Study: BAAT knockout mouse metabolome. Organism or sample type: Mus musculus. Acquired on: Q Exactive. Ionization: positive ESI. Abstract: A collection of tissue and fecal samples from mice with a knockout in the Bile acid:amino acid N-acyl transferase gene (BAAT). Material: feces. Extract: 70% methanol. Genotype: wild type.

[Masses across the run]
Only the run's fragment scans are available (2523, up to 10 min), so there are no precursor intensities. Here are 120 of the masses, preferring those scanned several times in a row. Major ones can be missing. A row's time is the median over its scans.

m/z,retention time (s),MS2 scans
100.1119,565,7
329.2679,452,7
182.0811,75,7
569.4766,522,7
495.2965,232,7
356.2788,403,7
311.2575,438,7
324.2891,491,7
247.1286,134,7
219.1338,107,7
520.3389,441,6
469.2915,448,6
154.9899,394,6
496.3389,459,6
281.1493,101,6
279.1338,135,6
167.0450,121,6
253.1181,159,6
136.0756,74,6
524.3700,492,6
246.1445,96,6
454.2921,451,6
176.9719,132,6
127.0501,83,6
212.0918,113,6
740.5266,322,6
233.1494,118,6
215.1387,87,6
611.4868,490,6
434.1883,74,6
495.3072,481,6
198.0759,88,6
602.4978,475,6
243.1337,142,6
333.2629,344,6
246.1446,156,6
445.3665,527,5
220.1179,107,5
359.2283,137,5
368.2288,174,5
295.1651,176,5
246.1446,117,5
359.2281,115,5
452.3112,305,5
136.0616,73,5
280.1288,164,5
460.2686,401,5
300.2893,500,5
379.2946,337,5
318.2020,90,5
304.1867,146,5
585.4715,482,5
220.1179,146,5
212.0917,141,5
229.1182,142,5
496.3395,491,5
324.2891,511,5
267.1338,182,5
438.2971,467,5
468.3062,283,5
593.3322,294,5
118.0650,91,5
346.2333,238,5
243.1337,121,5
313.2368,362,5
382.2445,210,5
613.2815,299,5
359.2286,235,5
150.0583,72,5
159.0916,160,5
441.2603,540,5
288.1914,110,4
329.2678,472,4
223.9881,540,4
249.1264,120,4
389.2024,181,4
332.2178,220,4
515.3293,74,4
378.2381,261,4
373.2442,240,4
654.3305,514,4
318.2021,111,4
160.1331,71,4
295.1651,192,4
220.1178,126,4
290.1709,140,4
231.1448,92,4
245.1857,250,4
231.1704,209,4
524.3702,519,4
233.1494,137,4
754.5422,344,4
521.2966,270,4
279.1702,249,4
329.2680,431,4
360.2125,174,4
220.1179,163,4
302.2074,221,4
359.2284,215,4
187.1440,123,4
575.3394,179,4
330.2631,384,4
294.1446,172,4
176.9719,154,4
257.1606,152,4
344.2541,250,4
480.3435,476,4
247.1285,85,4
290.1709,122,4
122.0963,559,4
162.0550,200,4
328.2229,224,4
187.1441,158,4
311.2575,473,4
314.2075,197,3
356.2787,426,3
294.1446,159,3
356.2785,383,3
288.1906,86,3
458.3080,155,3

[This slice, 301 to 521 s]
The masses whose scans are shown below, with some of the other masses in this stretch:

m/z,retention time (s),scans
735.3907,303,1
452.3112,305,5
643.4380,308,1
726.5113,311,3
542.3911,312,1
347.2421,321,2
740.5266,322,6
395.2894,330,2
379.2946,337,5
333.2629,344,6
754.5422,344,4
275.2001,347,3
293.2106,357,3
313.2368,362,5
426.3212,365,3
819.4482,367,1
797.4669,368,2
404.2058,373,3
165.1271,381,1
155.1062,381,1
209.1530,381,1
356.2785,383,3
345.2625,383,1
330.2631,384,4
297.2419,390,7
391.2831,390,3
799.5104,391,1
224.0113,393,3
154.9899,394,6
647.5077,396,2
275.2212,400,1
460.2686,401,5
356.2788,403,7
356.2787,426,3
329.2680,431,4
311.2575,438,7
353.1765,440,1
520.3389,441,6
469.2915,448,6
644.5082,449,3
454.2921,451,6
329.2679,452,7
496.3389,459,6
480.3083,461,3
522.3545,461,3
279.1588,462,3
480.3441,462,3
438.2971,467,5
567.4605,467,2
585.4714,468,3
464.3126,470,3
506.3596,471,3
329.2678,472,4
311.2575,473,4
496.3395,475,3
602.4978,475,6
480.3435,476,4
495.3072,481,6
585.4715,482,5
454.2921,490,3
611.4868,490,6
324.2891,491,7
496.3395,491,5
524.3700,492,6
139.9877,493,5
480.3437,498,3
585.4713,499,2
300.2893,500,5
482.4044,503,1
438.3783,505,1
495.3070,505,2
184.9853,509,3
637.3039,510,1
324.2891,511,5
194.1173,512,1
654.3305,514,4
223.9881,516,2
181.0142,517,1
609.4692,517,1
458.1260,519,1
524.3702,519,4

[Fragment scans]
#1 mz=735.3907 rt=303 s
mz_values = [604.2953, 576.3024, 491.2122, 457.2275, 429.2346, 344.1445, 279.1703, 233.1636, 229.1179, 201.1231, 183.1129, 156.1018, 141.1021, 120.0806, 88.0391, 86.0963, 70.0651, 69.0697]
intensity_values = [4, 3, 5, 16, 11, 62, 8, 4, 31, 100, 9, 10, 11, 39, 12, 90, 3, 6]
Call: Ion C35H55N6O11+, likely [M+H]+ of C35H54N6O11; structure open.
Fragment ions:
m/z 69.0697 C5H9+
m/z 86.0963 C5H12N+
m/z 88.0391 C3H6NO2+
m/z 120.0806 C8H10N+
m/z 141.1021 C7H13N2O+
m/z 156.1018 C8H14NO2+
m/z 183.1129 C9H15N2O2+
m/z 201.1231 C9H17N2O3+
m/z 229.1179 C10H17N2O4+
m/z 279.1703 C15H23N2O3+
m/z 344.1445 C14H22N3O7+
m/z 429.2346 C19H33N4O7+
m/z 457.2275 C20H33N4O8+
m/z 491.2122 C23H31N4O8+

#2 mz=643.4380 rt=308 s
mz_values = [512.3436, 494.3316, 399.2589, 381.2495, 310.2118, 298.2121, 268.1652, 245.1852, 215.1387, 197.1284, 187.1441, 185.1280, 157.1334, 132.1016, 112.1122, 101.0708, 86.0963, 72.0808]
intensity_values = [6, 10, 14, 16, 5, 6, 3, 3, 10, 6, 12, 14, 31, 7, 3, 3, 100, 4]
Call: Ion C31H59N6O8+, likely [M+H]+ of C31H58N6O8; structure open.
Fragment ions:
m/z 86.0963 C5H12N+
m/z 132.1016 C6H14NO2+
m/z 157.1334 C8H17N2O+
m/z 185.1280 C9H17N2O2+
m/z 187.1441 C9H19N2O2+
m/z 197.1284 C10H17N2O2+
m/z 215.1387 C10H19N2O3+
m/z 298.2121 C15H28N3O3+
m/z 310.2118 C16H28N3O3+
m/z 381.2495 C19H33N4O4+
m/z 399.2589 C19H35N4O5+
m/z 494.3316 C25H44N5O5+
m/z 512.3436 C25H46N5O6+

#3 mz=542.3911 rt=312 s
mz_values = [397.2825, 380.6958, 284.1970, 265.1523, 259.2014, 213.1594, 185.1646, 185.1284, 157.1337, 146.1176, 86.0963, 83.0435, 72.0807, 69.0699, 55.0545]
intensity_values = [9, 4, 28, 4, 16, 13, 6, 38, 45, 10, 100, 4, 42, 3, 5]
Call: Ion C27H52N5O6+, likely [M+H]+ of C27H51N5O6; structure open. Likely class: Carboxylic acids and derivatives.
Fragment ions:
m/z 55.0545 C4H7+
m/z 72.0807 C4H10N+
m/z 86.0963 C5H12N+
m/z 146.1176 C7H16NO2+
m/z 157.1337 C8H17N2O+
m/z 185.1284 C9H17N2O2+
m/z 185.1646 C10H21N2O+
m/z 213.1594 C11H21N2O2+
m/z 259.2014 C13H27N2O3+
m/z 284.1970 C14H26N3O3+

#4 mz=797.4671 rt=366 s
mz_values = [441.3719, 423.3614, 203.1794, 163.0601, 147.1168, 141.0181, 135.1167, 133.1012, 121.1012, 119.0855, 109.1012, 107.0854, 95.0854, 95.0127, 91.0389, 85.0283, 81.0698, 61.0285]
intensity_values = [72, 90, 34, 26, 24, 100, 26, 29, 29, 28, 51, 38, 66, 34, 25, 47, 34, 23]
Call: Tentatively Soyasaponin III, CC1(C)CC(O)C2(C)CCC3(C)C(=CCC4C5(C)CCC(OC6OC(C(=O)O)C(O)C(O)C6OC6OC(CO)C(O)C(O)C6O)C(C)(CO)C5CCC43C)C2C1 or a related isomer (C42H68O14, [M+H]+).
Fragment ions:
m/z 61.0285 C2H5O2+
m/z 81.0698 C6H9+
m/z 85.0283 C4H5O2+
m/z 91.0389 C3H7O3+
m/z 95.0127 C5H3O2+
m/z 95.0854 C7H11+
m/z 107.0854 C8H11+
m/z 109.1012 C8H13+
m/z 119.0855 C9H11+
m/z 121.1012 C9H13+
m/z 133.1012 C10H13+
m/z 135.1167 C10H15+
m/z 141.0181 C6H5O4+
m/z 147.1168 C11H15+
m/z 163.0601 C6H11O5+
m/z 203.1794 C15H23+
m/z 423.3614 C30H47O+
m/z 441.3719 C30H49O2+
Ranked candidates for C42H68O14 [M+H]+:
Soyasaponin III, CC1(C)CC(O)C2(C)CCC3(C)C(=CCC4C5(C)CCC(OC6OC(C(=O)O)C(O)C(O)C6OC6OC(CO)C(O)C(O)C6O)C(C)(CO)C5CCC43C)C2C1 0.29
other 0.71

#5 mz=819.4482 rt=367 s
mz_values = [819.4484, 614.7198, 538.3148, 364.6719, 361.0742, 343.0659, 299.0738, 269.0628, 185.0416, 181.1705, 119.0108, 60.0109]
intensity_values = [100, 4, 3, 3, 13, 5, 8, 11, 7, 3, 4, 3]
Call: Comes out with scan 4, and together they fit one molecule, C42H68O14, as [M+H]+ there and [M+Na]+ here. The ion is then C42H68NaO14+.
Fragment ions:
m/z 119.0108 C5H4NaO2+
m/z 185.0416 C6H10NaO5+
m/z 269.0628 C10H14NaO7+
m/z 299.0738 C11H16NaO8+
m/z 343.0659 C14H15O10+
m/z 361.0742 C12H18NaO11+
m/z 538.3148 C29H46O9+•
m/z 819.4484 C42H68NaO14+ (precursor)
Ranked candidates for C42H68O14 [M+Na]+:
Soyasaponin III, CC1(C)CC(O)C2(C)CCC3(C)C(=CCC4C5(C)CCC(OC6OC(C(=O)O)C(O)C(O)C6OC6OC(CO)C(O)C(O)C6O)C(C)(CO)C5CCC43C)C2C1 0.47
CC1(C)CCC2(CO)C(O)CC3(C)C(=CCC4C5(C)CCC(OC6OC(C(=O)O)C(O)C(O)C6OC6OC(CO)C(O)C(O)C6O)C(C)(C)C5CCC43C)C2C1 0.05
CC1(C)CCC2(C(=O)O)CCC3(C)C(CCC4C5(C)CCCC(C)(OC6OC(C(=O)O)C(O)C(O)C6OC6OC(CO)C(O)C(O)C6O)C5CCC43C)C2(C)C1 0.04
other 0.44

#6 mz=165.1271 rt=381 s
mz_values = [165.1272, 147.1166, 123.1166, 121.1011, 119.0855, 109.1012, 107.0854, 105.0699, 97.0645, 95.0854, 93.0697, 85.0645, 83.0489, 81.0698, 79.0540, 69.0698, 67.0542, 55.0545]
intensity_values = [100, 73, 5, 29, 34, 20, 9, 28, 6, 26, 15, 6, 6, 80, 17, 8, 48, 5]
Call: Composition C11H17O+; not identified further.
Fragment ions:
m/z 55.0545 C4H7+
m/z 67.0542 C5H7+
m/z 69.0698 C5H9+
m/z 79.0540 C6H7+
m/z 81.0698 C6H9+
m/z 83.0489 C5H7O+
m/z 85.0645 C5H9O+
m/z 93.0697 C7H9+
m/z 95.0854 C7H11+
m/z 97.0645 C6H9O+
m/z 105.0699 C8H9+
m/z 107.0854 C8H11+
m/z 109.1012 C8H13+
m/z 119.0855 C9H11+
m/z 121.1011 C9H13+
m/z 123.1166 C9H15+
m/z 147.1166 C11H15+
m/z 165.1272 C11H17O+ (precursor)

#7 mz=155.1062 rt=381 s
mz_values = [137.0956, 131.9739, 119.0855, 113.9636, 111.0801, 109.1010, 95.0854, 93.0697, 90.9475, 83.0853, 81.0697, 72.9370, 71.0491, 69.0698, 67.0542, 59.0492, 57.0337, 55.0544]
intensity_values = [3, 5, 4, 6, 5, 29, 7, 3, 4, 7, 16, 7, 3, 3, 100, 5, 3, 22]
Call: Composition C9H15O2+; not identified further. Possibly formed in the source.
Fragment ions:
m/z 55.0544 C4H7+
m/z 59.0492 C3H7O+
m/z 67.0542 C5H7+
m/z 81.0697 C6H9+
m/z 83.0853 C6H11+
m/z 95.0854 C7H11+
m/z 109.1010 C8H13+
m/z 111.0801 C7H11O+
m/z 119.0855 C9H11+

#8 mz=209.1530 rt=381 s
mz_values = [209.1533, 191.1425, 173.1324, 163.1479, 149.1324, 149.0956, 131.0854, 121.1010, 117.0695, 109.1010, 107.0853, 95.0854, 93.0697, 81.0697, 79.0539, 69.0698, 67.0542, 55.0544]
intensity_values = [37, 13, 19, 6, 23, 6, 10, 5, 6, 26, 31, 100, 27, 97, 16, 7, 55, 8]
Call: Composition C13H21O2+; not identified further.
Fragment ions:
m/z 55.0544 C4H7+
m/z 67.0542 C5H7+
m/z 69.0698 C5H9+
m/z 79.0539 C6H7+
m/z 81.0697 C6H9+
m/z 93.0697 C7H9+
m/z 95.0854 C7H11+
m/z 107.0853 C8H11+
m/z 109.1010 C8H13+
m/z 121.1010 C9H13+
m/z 131.0854 C10H11+
m/z 149.0956 C10H13O+
m/z 149.1324 C11H17+
m/z 163.1479 C12H19+
m/z 173.1324 C13H17+
m/z 191.1425 C13H19O+
m/z 209.1533 C13H21O2+ (precursor)

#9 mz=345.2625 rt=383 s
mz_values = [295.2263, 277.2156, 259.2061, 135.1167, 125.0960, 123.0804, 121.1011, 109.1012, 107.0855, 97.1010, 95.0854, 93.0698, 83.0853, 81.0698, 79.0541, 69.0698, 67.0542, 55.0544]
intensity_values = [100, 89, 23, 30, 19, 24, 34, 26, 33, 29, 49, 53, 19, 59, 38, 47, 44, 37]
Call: Ion C19H37O5+, likely [M+H]+ of C19H36O5; structure open.
Fragment ions:
m/z 55.0544 C4H7+
m/z 67.0542 C5H7+
m/z 69.0698 C5H9+
m/z 79.0541 C6H7+
m/z 81.0698 C6H9+
m/z 83.0853 C6H11+
m/z 93.0698 C7H9+
m/z 95.0854 C7H11+
m/z 97.1010 C7H13+
m/z 107.0855 C8H11+
m/z 109.1012 C8H13+
m/z 121.1011 C9H13+
m/z 123.0804 C8H11O+
m/z 125.0960 C8H13O+
m/z 135.1167 C10H15+
m/z 259.2061 C18H27O+
m/z 277.2156 C18H29O2+
m/z 295.2263 C18H31O3+

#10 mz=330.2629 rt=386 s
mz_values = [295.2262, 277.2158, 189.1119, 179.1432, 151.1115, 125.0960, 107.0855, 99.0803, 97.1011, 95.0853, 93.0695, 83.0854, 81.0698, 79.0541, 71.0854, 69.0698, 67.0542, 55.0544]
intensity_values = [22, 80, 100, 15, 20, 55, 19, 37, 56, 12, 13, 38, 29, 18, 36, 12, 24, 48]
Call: Ion C18H36NO4+, likely [M+NH4]+ of C18H32O4; structure open.
Fragment ions:
m/z 55.0544 C4H7+
m/z 67.0542 C5H7+
m/z 69.0698 C5H9+
m/z 71.0854 C5H11+
m/z 79.0541 C6H7+
m/z 81.0698 C6H9+
m/z 83.0854 C6H11+
m/z 93.0695 C7H9+
m/z 95.0853 C7H11+
m/z 97.1011 C7H13+
m/z 99.0803 C6H11O+
m/z 107.0855 C8H11+
m/z 125.0960 C8H13O+
m/z 151.1115 C10H15O+
m/z 179.1432 C12H19O+
m/z 189.1119 C9H17O4+
m/z 277.2158 C18H29O2+
m/z 295.2262 C18H31O3+

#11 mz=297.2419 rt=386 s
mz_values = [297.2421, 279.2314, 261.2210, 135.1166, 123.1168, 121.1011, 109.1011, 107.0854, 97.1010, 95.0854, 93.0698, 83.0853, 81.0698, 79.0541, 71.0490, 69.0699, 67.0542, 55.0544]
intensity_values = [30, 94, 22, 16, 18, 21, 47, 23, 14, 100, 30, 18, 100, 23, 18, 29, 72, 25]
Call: Composition C18H33O3+; not identified further.
Fragment ions:
m/z 55.0544 C4H7+
m/z 67.0542 C5H7+
m/z 69.0699 C5H9+
m/z 71.0490 C4H7O+
m/z 79.0541 C6H7+
m/z 81.0698 C6H9+
m/z 83.0853 C6H11+
m/z 93.0698 C7H9+
m/z 95.0854 C7H11+
m/z 97.1010 C7H13+
m/z 107.0854 C8H11+
m/z 109.1011 C8H13+
m/z 121.1011 C9H13+
m/z 123.1168 C9H15+
m/z 135.1166 C10H15+
m/z 261.2210 C18H29O+
m/z 279.2314 C18H31O2+
m/z 297.2421 C18H33O3+ (precursor)

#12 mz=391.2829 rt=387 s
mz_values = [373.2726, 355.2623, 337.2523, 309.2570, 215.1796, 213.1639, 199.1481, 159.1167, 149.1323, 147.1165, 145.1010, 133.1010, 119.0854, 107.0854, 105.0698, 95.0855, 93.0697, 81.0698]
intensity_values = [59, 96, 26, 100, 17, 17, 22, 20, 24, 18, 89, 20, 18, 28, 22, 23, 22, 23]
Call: Level 2: 12-Ketolithocholic acid | C24H38O4 | [M+H]+ | CC(CCC(=O)O)C1CCC2C3CCC4CC(O)CCC4(C)C3CC(=O)C12C Stereochemistry is not determined.
Fragment ions:
m/z 81.0698 C6H9+
m/z 93.0697 C7H9+
m/z 95.0855 C7H11+
m/z 105.0698 C8H9+
m/z 107.0854 C8H11+
m/z 119.0854 C9H11+
m/z 133.1010 C10H13+
m/z 145.1010 C11H13+
m/z 147.1165 C11H15+
m/z 149.1323 C11H17+
m/z 159.1167 C12H15+
m/z 199.1481 C15H19+
m/z 213.1639 C16H21+
m/z 215.1796 C16H23+
m/z 309.2570 C23H33+
m/z 337.2523 C24H33O+
m/z 355.2623 C24H35O2+
m/z 373.2726 C24H37O3+

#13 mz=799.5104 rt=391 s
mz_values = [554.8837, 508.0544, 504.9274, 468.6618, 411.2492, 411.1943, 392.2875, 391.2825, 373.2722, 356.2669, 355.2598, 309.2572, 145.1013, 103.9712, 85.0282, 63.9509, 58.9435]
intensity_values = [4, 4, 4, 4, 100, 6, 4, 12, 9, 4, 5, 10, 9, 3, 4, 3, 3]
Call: Ion C48H72NaO8+, likely [2M+Na]+ of C24H36O4; structure open. This ion alone may not settle the call.
Fragment ions:
m/z 145.1013 C11H13+
m/z 309.2572 C23H33+
m/z 355.2598 C22H36NaO2+
m/z 411.1943 C28H27O3+
m/z 411.2492 C24H36NaO4+

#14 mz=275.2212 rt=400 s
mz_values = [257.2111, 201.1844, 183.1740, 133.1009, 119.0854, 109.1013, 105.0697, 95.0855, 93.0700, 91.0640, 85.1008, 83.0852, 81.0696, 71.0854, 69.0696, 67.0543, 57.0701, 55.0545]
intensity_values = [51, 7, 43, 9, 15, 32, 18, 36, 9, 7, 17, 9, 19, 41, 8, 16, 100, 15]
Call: Composition C15H31O4+; not identified further. Likely class: Glycerolipids.
Fragment ions:
m/z 55.0545 C4H7+
m/z 57.0701 C4H9+
m/z 67.0543 C5H7+
m/z 69.0696 C5H9+
m/z 71.0854 C5H11+
m/z 81.0696 C6H9+
m/z 83.0852 C6H11+
m/z 85.1008 C6H13+
m/z 93.0700 C7H9+
m/z 95.0855 C7H11+
m/z 105.0697 C8H9+
m/z 109.1013 C8H13+
m/z 119.0854 C9H11+
m/z 133.1009 C10H13+
m/z 183.1740 C12H23O+
m/z 201.1844 C12H25O2+
m/z 257.2111 C15H29O3+

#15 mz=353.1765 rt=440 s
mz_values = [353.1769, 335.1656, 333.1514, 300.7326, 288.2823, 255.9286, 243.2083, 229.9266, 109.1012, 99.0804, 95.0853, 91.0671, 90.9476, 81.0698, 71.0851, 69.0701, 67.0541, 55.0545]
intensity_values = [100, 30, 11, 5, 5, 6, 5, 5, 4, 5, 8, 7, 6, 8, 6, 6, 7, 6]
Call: Ion formula probably C20H22FN4O+.
Fragment ions:
m/z 55.0545 C4H7+
m/z 67.0541 C5H7+
m/z 69.0701 C5H9+
m/z 71.0851 C5H11+
m/z 81.0698 C6H9+
m/z 91.0671 C3H8FN2+
m/z 95.0853 C7H11+
m/z 99.0804 C6H11O+
m/z 109.1012 C8H13+
m/z 335.1656 C20H20FN4+
m/z 353.1769 C20H22FN4O+ (precursor)
Ranked candidates for C20H21FN4O [M+H]+:
Nc1nc(CCC2CCCCO2)c2nc(-c3ccc(F)cc3)ccc2n1 0.13
other 0.87

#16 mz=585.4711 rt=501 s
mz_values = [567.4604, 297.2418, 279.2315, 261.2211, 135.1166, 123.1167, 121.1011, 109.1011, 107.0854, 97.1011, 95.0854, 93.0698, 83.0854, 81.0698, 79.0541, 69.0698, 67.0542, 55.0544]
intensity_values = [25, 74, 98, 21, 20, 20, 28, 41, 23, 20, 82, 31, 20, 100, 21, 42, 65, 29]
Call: Ion formula probably C34H65O7+.
Fragment ions:
m/z 55.0544 C4H7+
m/z 67.0542 C5H7+
m/z 69.0698 C5H9+
m/z 79.0541 C6H7+
m/z 81.0698 C6H9+
m/z 83.0854 C6H11+
m/z 93.0698 C7H9+
m/z 95.0854 C7H11+
m/z 97.1011 C7H13+
m/z 107.0854 C8H11+
m/z 109.1011 C8H13+
m/z 121.1011 C9H13+
m/z 123.1167 C9H15+
m/z 135.1166 C10H15+
m/z 261.2211 C18H29O+
m/z 279.2315 C18H31O2+
m/z 297.2418 C18H33O3+
m/z 567.4604 C34H63O6+

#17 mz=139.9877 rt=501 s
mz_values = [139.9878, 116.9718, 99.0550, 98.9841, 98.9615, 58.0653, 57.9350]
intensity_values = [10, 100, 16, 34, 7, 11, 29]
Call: Likely inorganic or metal-containing ion. A better scan would help confirm this.

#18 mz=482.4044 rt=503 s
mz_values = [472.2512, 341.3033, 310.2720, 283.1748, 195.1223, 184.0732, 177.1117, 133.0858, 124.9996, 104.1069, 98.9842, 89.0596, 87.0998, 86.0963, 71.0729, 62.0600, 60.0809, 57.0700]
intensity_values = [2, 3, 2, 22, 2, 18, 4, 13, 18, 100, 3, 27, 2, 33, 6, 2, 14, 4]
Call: Ion formula probably C25H56NO7+.
Fragment ions:
m/z 57.0700 C4H9+
m/z 283.1748 C12H27O7+

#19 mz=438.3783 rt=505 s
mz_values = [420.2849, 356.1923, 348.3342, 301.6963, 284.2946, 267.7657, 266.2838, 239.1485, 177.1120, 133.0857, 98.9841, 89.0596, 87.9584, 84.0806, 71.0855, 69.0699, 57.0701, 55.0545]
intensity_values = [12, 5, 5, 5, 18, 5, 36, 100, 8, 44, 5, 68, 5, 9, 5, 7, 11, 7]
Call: Ion C23H52NO6+, likely [M+NH4]+ of C23H48O6; structure open. Likely class: Organooxygen compounds.
Fragment ions:
m/z 55.0545 C4H7+
m/z 57.0701 C4H9+
m/z 69.0699 C5H9+
m/z 71.0855 C5H11+
m/z 239.1485 C10H23O6+
Ranked candidates for C23H48O6 [M+NH4]+:
CCCCCCCCCCCC(C)OCCOCCOCCOCCOCCO (in silico) 0.12
2-[2-[2-[2-(2-tridecoxyethoxy)ethoxy]ethoxy]ethoxy]ethanol, CCCCCCCCCCCCCOCCOCCOCCOCCOCCO 0.11
other 0.77

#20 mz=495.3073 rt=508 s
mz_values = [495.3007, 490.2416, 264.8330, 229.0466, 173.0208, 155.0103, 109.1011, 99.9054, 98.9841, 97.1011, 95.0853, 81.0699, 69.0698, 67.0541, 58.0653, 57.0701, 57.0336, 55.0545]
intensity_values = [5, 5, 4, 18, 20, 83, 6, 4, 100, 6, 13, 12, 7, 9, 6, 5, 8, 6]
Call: Ion C24H48O8P+, likely [M+H]+ of C24H47O8P; structure open. Likely class: Glycerophospholipids.
Fragment ions:
m/z 55.0545 C4H7+
m/z 57.0336 C3H5O+
m/z 57.0701 C4H9+
m/z 67.0541 C5H7+
m/z 69.0698 C5H9+
m/z 81.0699 C6H9+
m/z 95.0853 C7H11+
m/z 97.1011 C7H13+
m/z 98.9841 H4O4P+
m/z 109.1011 C8H13+
m/z 155.0103 C3H8O5P+
m/z 173.0208 C3H10O6P+
m/z 229.0466 C6H14O7P+

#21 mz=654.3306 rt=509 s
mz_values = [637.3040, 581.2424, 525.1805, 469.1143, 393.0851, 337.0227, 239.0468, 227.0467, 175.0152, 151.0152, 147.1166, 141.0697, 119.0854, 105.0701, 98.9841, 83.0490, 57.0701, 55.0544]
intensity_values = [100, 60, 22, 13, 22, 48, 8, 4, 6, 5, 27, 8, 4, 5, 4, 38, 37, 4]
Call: [M+NH4]+ of C33H50O8P2; best candidate, uncertain: CC(C)(C)c1ccc(OP2(=O)OCC3(CO2)COP(=O)(Oc2ccc(C(C)(C)C)cc2C(C)(C)C)OC3)c(C(C)(C)C)c1.
Fragment ions:
m/z 57.0701 C4H9+
m/z 83.0490 C5H7O+
m/z 105.0701 C8H9+
m/z 119.0854 C9H11+
m/z 141.0697 C11H9+
m/z 147.1166 C11H15+
m/z 151.0152 C4H8O4P+
m/z 175.0152 C6H8O4P+
m/z 239.0468 C11H12O4P+
m/z 337.0227 C11H15O8P2+
m/z 393.0851 C15H23O8P2+
m/z 525.1805 C25H35O8P2+
m/z 581.2424 C29H43O8P2+
m/z 637.3040 C33H51O8P2+
Ranked candidates for C33H50O8P2 [M+NH4]+:
CC(C)(C)c1ccc(OP2(=O)OCC3(CO2)COP(=O)(Oc2ccc(C(C)(C)C)cc2C(C)(C)C)OC3)c(C(C)(C)C)c1 0.51
other 0.49

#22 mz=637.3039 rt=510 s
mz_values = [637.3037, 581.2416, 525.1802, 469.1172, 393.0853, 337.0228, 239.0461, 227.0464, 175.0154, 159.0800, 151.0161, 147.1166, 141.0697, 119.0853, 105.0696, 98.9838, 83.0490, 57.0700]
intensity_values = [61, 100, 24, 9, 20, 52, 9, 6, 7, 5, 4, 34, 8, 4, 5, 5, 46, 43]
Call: Appears at about the same time as scan 21, and the two masses fit one molecule, C33H50O8P2, as [M+NH4]+ there and [M+H]+ here. So this ion is probably C33H51O8P2+.
Fragment ions:
m/z 57.0700 C4H9+
m/z 83.0490 C5H7O+
m/z 98.9838 H4O4P+
m/z 105.0696 C8H9+
m/z 141.0697 C11H9+
m/z 147.1166 C11H15+
m/z 159.0800 C11H11O+
m/z 175.0154 C6H8O4P+
m/z 227.0464 C10H12O4P+
m/z 239.0461 C11H12O4P+
m/z 337.0228 C11H15O8P2+
m/z 393.0853 C15H23O8P2+
m/z 469.1172 C21H27O8P2+
m/z 525.1802 C25H35O8P2+
m/z 581.2416 C29H43O8P2+
m/z 637.3037 C33H51O8P2+ (precursor)
Ranked candidates for C33H50O8P2 [M+H]+:
CC(C)(C)c1ccc(OP2(=O)OCC3(CO2)COP(=O)(Oc2ccc(C(C)(C)C)cc2C(C)(C)C)OC3)c(C(C)(C)C)c1 0.49
other 0.51

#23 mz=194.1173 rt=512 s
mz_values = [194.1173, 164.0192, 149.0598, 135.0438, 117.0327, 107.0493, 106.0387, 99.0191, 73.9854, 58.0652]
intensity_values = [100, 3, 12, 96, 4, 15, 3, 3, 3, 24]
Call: [M]+ of C11H16NO2; best candidate, uncertain: (4-carboxyphenyl)methyl-trimethylazanium, C[N+](C)(C)Cc1ccc(C(=O)O)cc1.
Fragment ions:
m/z 58.0652 C3H8N+
m/z 107.0493 C7H7O+
m/z 135.0438 C8H7O2+
m/z 149.0598 C9H9O2+
m/z 194.1173 C11H16NO2+ (precursor)
Ranked candidates for C11H16NO2 [M]+:
(4-carboxyphenyl)methyl-trimethylazanium, C[N+](C)(C)Cc1ccc(C(=O)O)cc1 0.56
(3-carboxyphenyl)methyl-trimethylazanium, C[N+](C)(C)Cc1cccc(C(=O)O)c1 0.06
other 0.38

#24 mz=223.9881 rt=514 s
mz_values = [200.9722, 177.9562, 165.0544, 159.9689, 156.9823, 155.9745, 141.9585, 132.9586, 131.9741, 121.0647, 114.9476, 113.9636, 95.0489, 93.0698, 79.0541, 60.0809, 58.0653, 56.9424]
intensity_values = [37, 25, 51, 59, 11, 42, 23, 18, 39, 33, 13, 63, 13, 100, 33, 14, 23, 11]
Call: Likely inorganic or metal-containing ion.

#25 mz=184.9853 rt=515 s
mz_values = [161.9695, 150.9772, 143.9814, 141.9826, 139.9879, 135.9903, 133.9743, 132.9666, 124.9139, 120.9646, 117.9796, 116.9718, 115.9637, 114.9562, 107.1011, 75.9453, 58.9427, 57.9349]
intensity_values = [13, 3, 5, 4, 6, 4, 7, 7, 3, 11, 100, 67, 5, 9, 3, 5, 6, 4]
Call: Likely inorganic or metal-containing ion.

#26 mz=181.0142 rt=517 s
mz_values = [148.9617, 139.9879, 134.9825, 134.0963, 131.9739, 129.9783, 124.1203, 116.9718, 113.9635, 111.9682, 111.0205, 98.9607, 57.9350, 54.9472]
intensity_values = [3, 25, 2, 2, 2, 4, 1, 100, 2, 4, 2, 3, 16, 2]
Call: Likely inorganic or metal-containing ion.

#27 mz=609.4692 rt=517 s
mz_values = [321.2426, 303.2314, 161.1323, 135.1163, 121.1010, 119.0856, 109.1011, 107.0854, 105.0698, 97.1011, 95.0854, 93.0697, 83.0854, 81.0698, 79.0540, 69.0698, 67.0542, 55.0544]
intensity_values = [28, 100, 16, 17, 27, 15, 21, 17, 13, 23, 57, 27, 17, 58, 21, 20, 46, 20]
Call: Ion formula probably C34H66NaO7+. This ion alone may not settle the call.
Fragment ions:
m/z 55.0544 C4H7+
m/z 67.0542 C5H7+
m/z 69.0698 C5H9+
m/z 79.0540 C6H7+
m/z 81.0698 C6H9+
m/z 83.0854 C6H11+
m/z 93.0697 C7H9+
m/z 95.0854 C7H11+
m/z 97.1011 C7H13+
m/z 105.0698 C8H9+
m/z 107.0854 C8H11+
m/z 109.1011 C8H13+
m/z 119.0856 C9H11+
m/z 121.1010 C9H13+
m/z 135.1163 C10H15+
m/z 161.1323 C12H17+
m/z 303.2314 C20H31O2+
m/z 321.2426 C20H33O3+

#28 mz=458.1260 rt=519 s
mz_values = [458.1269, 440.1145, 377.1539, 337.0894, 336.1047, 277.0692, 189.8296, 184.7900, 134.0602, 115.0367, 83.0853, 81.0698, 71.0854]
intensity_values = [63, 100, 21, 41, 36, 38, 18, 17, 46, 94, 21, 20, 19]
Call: Ion formula probably C17H25NNaO12+. This ion alone may not settle the call.
Fragment ions:
m/z 71.0854 C5H11+
m/z 81.0698 C6H9+
m/z 83.0853 C6H11+
m/z 115.0367 C3H8NaO3+
m/z 134.0602 C8H8NO+
m/z 336.1047 C14H19NNaO7+
m/z 337.0894 C14H18NaO8+
m/z 440.1145 C17H23NNaO11+
m/z 458.1269 C17H25NNaO12+ (precursor)

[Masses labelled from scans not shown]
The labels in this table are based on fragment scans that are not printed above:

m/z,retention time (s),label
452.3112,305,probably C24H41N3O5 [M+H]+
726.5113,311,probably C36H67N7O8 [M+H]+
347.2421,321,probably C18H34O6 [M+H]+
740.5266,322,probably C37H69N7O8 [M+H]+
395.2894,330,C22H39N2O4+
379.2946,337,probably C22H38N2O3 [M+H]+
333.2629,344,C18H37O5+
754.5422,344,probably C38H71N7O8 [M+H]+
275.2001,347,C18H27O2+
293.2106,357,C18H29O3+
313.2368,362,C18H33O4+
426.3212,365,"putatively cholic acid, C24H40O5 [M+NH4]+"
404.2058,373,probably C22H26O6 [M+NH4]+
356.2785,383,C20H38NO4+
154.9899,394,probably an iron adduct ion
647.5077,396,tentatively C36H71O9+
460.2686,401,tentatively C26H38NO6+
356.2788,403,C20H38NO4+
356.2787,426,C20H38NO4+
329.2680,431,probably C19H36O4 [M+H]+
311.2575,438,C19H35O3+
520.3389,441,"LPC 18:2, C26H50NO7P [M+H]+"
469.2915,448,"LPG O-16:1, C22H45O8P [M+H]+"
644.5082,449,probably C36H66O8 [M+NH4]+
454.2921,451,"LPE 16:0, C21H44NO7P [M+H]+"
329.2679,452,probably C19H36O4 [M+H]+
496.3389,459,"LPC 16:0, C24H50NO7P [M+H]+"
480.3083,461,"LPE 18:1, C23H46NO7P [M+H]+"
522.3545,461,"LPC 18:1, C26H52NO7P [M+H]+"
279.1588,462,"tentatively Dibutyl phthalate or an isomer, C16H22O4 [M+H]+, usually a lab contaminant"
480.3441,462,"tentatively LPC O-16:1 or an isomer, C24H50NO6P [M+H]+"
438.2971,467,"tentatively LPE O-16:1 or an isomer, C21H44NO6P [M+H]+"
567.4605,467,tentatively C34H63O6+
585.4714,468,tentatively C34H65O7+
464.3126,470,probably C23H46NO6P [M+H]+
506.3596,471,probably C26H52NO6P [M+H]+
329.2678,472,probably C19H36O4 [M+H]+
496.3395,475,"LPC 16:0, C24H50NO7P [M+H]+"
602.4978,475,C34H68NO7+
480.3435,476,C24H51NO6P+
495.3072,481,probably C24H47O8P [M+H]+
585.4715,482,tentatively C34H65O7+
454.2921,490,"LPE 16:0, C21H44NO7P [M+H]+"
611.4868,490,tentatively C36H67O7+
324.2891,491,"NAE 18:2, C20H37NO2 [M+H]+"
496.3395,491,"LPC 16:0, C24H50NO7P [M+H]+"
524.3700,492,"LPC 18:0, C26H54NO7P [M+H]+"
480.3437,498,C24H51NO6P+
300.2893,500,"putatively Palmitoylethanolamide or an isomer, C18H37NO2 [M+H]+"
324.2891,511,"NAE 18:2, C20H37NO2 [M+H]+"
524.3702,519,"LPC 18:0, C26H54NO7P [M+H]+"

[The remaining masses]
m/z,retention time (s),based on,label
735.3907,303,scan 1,probably C35H54N6O11 [M+H]+
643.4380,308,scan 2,probably C31H58N6O8 [M+H]+
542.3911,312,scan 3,probably C27H51N5O6 [M+H]+
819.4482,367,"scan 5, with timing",probably [M+Na]+ of the molecule that gives 797.4669 (tentatively Soyasaponin III or an isomer)
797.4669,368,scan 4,"tentatively Soyasaponin III or an isomer, C42H68O14 [M+H]+"
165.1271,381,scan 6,C11H17O+
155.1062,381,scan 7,C9H15O2+
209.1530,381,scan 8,C13H21O2+
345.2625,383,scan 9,probably C19H36O5 [M+H]+
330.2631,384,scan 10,probably C18H32O4 [M+NH4]+
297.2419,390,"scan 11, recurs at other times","C18H33O3+ (perhaps background, or a peak's tail)"
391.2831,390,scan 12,"putatively 12-Ketolithocholic acid, C24H38O4 [M+H]+"
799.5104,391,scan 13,probably C24H36O4 [2M+Na]+
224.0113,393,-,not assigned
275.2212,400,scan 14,C15H31O4+
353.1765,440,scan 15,tentatively C20H22FN4O+
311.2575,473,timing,probably [M+H-H2O]+ of the molecule that gives 329.2678 (C19H36O4)
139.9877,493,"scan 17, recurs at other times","probably an inorganic or metal-containing ion (perhaps background, or a peak's tail)"
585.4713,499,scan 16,tentatively C34H65O7+
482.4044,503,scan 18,tentatively C25H56NO7+
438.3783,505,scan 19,probably C23H48O6 [M+NH4]+
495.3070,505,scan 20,probably C24H47O8P [M+H]+
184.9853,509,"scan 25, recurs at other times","probably an inorganic or metal-containing ion (perhaps background, or a peak's tail)"
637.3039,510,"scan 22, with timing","probably [M+H]+ of the molecule that gives 654.3305 (C33H50O8P2), usually a lab contaminant"
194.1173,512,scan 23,"tentatively (4-carboxyphenyl)methyl-trimethylazanium, C11H16NO2 [M]+, usually a lab contaminant"
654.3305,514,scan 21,"tentatively CC(C)(C)c1ccc(OP2(=O)OCC3(CO2)COP(=O)(Oc2ccc(C(C)(C)C)cc2C(C)(C)C)OC3)c(C(C)(C)C)c1, C33H50O8P2 [M+NH4]+, usually a lab contaminant"
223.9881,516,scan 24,probably an inorganic or metal-containing ion
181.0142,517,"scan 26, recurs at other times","probably an inorganic or metal-containing ion (perhaps background, or a peak's tail)"
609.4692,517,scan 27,tentatively C34H66NaO7+
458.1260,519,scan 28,tentatively C17H25NNaO12+

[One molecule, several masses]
- At 368 s, 2 masses probably come from one molecule, tentatively Soyasaponin III or an isomer (C42H68O14): 797.4669 [M+H]+ and 819.4482 [M+Na]+.
- At 472 s, 2 masses probably come from one molecule, C19H36O4: 329.2678 [M+H]+ and 311.2575 [M+H-H2O]+.
- At 514 s, 2 masses probably come from one molecule, tentatively CC(C)(C)c1ccc(OP2(=O)OCC3(CO2)COP(=O)(Oc2ccc(C(C)(C)C)cc2C(C)(C)C)OC3)c(C(C)(C)C)c1 (C33H50O8P2), usually a lab contaminant: 654.3305 [M+NH4]+ and 637.3039 [M+H]+.